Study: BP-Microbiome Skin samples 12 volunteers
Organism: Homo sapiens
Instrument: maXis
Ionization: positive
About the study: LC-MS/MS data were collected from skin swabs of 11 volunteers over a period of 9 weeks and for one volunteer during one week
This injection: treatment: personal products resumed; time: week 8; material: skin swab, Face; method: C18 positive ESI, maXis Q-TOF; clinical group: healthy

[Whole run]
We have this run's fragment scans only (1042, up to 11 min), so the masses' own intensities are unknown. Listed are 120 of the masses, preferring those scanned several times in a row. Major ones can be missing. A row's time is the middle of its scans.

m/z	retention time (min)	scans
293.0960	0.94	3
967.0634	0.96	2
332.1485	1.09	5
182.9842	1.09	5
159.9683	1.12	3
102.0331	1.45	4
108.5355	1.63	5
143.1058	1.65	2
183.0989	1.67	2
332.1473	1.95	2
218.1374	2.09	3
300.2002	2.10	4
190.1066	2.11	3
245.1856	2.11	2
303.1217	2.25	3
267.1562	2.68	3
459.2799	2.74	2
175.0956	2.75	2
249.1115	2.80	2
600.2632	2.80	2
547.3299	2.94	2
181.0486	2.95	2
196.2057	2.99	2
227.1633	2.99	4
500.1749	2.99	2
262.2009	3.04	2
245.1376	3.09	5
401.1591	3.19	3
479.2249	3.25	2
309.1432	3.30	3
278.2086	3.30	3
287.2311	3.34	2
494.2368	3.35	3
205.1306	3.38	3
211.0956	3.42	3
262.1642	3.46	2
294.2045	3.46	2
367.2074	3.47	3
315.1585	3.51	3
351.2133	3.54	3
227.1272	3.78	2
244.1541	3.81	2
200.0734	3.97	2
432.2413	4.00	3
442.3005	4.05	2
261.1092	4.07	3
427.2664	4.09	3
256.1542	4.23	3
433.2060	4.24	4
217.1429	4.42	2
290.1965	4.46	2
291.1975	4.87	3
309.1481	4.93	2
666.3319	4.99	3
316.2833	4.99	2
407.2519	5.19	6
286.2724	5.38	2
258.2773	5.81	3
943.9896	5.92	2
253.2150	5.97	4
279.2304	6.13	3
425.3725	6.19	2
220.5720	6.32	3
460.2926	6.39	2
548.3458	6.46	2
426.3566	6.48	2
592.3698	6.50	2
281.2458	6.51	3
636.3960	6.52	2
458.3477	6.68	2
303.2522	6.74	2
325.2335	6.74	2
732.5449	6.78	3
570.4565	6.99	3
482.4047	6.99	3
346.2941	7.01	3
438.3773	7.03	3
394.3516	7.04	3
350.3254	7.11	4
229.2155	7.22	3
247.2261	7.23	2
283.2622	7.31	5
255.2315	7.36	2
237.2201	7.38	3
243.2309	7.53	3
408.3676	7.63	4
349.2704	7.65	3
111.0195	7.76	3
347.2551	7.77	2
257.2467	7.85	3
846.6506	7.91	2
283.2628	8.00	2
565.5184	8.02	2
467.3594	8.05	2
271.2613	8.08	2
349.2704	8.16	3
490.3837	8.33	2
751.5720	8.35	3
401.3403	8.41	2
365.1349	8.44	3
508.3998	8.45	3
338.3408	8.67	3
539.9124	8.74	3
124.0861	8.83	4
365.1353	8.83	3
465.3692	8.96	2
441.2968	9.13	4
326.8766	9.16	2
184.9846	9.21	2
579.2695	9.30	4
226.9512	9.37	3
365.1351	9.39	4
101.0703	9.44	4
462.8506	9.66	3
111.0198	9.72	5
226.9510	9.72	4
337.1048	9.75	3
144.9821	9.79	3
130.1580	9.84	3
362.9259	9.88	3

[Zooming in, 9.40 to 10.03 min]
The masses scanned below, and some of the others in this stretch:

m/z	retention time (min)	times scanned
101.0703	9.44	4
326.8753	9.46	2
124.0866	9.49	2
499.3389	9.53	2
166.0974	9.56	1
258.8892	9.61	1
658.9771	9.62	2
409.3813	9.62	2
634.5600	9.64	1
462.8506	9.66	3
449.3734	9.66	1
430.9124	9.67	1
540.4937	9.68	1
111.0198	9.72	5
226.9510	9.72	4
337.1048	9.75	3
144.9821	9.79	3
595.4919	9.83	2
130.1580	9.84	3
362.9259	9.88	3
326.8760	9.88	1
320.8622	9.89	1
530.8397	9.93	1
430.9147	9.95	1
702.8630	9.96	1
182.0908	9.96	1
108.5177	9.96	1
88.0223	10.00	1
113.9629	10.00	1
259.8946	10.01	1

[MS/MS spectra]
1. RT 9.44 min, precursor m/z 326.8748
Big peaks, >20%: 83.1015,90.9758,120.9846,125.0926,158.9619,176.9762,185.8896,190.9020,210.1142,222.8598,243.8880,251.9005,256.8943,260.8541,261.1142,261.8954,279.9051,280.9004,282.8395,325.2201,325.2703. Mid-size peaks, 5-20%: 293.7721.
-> Likely inorganic or metal-containing ion. A better scan would help confirm this.

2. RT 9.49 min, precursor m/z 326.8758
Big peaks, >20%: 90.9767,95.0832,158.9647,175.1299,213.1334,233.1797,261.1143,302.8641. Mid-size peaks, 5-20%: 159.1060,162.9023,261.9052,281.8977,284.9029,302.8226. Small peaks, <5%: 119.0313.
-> Likely inorganic or metal-containing ion. A better scan would help confirm this.

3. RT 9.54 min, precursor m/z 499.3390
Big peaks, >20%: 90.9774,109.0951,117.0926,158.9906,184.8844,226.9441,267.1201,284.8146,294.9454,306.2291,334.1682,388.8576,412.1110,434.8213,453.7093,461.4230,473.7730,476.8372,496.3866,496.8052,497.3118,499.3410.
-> Ion formula probably C29H48NaO5+. This ion alone may not settle the call. Some main peaks are unassigned, so the spectrum may be mixed.

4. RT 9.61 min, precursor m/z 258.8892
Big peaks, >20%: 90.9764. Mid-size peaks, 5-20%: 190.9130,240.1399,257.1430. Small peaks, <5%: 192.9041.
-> Likely inorganic or metal-containing ion. A better scan would help confirm this.

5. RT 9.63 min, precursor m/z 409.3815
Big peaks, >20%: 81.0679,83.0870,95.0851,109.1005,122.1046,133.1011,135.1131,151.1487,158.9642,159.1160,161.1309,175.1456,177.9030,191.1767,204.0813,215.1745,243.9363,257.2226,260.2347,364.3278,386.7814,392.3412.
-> Ion formula probably C30H49+. This spectrum alone may not be enough to confirm it. Some main peaks are unassigned, so the spectrum may be mixed.

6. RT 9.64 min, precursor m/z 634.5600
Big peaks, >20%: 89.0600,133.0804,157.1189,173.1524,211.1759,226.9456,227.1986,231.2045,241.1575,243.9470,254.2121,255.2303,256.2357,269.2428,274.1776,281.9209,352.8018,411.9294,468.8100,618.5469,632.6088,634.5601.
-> Low-mass fragments fit 89.0600 C4H9O2+.

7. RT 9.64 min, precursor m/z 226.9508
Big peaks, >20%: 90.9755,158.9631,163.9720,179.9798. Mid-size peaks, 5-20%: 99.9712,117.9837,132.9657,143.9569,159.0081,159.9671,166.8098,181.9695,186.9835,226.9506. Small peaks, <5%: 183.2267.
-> Likely salt cluster ion. A better scan would help confirm this.

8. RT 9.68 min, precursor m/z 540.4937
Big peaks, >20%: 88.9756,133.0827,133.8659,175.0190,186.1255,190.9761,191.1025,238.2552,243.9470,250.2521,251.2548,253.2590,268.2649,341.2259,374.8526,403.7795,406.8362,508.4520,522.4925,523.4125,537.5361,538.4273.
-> Ion formula probably C33H66NO4+. A better scan would help confirm this. Some main peaks are unassigned, so the spectrum may be mixed.

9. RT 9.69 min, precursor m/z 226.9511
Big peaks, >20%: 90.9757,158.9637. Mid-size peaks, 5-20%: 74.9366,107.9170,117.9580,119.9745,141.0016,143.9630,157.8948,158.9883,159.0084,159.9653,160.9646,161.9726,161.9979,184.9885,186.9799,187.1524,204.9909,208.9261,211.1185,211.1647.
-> Likely salt cluster ion. A better scan would help confirm this.

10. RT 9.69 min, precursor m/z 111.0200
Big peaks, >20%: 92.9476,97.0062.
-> C2H8O3P+; most likely C2H7O3P as [M+H]+. No structure assigned. A better scan would help confirm this.
Assigned peaks: 97.0062 = CH6O3P+

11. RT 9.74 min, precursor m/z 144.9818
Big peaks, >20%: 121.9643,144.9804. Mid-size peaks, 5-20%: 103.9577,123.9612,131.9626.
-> Likely inorganic or metal-containing ion.

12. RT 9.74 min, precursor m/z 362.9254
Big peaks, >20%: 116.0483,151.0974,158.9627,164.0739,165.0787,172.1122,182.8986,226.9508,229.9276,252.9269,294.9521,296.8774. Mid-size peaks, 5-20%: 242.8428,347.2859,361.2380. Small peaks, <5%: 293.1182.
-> Likely salt cluster ion. A better scan would help confirm this.

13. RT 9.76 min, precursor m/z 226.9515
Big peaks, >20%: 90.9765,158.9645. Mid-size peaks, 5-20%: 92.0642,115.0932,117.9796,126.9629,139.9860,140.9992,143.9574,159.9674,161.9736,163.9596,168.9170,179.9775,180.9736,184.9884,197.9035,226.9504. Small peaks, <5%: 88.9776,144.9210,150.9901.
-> Likely salt cluster ion.

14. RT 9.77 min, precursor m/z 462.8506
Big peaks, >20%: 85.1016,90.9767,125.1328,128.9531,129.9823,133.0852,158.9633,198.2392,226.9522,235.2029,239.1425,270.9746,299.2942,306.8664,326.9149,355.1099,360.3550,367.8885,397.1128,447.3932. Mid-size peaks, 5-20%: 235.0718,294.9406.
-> Low-mass fragments fit 125.1328 C9H17+, 85.1016 C6H13+.

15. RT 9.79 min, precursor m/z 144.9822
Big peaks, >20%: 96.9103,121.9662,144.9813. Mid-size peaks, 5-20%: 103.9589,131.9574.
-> Probably not a sample metabolite as such: iron adduct ion, FeC3H7NO2+.

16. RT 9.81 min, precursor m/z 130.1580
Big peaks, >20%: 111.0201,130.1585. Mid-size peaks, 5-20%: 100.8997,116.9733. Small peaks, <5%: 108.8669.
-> Ion formula probably C8H20N+. A better scan would help confirm this.

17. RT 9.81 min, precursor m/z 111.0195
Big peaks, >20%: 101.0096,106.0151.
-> Ion formula probably C2H8O3P+. A better scan would help confirm this.

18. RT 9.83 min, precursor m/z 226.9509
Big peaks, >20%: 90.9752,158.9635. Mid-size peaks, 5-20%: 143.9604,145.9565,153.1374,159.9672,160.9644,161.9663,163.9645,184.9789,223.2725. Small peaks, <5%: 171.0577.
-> Likely salt cluster ion.

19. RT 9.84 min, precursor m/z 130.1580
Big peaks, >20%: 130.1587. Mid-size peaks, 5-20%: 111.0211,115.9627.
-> Ion formula probably C8H20N+. A better scan would help confirm this.

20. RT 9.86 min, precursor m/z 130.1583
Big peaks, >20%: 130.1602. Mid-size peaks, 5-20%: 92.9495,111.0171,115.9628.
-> Ion formula probably C8H20N+. A better scan would help confirm this.

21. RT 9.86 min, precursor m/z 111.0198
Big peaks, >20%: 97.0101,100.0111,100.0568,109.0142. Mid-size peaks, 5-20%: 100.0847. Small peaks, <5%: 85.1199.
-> Ion formula probably C2H8O3P+. A better scan would help confirm this. Some main peaks are unassigned, so the spectrum may be mixed.

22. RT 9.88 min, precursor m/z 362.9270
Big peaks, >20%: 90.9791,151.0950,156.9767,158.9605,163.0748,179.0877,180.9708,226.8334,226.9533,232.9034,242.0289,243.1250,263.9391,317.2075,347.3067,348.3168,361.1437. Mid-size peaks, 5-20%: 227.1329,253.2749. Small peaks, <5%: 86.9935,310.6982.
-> Likely salt cluster ion. A better scan would help confirm this.

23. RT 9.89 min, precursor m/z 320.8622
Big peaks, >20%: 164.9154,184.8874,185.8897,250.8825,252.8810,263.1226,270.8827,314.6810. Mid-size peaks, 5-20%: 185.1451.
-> Likely inorganic or metal-containing ion. A better scan would help confirm this.

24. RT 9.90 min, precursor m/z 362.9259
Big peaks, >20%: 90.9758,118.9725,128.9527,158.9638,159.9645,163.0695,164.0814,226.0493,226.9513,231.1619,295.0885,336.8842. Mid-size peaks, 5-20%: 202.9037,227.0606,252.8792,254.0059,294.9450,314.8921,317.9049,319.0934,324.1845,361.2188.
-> Likely salt cluster ion. A better scan would help confirm this.

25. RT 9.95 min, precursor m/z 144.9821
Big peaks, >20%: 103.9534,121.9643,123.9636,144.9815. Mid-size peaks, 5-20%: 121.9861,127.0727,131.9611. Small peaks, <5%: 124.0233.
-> Likely inorganic or metal-containing ion.

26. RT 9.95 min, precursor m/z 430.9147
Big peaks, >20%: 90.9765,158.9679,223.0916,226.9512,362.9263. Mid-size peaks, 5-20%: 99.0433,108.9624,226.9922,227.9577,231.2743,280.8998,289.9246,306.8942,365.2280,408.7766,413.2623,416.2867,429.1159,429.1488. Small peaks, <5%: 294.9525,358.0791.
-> Likely salt cluster ion. A better scan would help confirm this.

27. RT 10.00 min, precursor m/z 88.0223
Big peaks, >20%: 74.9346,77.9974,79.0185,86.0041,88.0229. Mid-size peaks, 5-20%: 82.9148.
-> The ion is C3H6NS+. A better scan would help confirm this.

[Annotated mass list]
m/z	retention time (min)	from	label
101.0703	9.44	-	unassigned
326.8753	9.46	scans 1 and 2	probably an inorganic or metal-containing ion
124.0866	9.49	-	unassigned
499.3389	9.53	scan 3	tentatively C29H48NaO5+ (the spectrum may be mixed)
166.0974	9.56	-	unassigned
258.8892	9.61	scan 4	probably an inorganic or metal-containing ion
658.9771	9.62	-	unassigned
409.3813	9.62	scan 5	tentatively C30H49+ (the spectrum may be mixed)
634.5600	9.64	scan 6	unassigned
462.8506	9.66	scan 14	unassigned
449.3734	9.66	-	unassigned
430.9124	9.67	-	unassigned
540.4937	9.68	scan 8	tentatively C33H66NO4+ (the spectrum may be mixed)
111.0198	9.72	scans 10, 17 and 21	probably C2H7O3P [M+H]+
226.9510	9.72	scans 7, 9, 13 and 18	probably a salt cluster ion
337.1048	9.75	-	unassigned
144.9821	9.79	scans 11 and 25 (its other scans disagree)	probably an inorganic or metal-containing ion
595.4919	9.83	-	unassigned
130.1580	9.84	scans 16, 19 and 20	tentatively C8H20N+
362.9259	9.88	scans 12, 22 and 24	probably a salt cluster ion
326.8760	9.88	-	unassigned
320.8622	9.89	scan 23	probably an inorganic or metal-containing ion
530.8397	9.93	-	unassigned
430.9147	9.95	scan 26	probably a salt cluster ion
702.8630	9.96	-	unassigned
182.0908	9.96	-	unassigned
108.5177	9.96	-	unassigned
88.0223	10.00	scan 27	probably C3H6NS+
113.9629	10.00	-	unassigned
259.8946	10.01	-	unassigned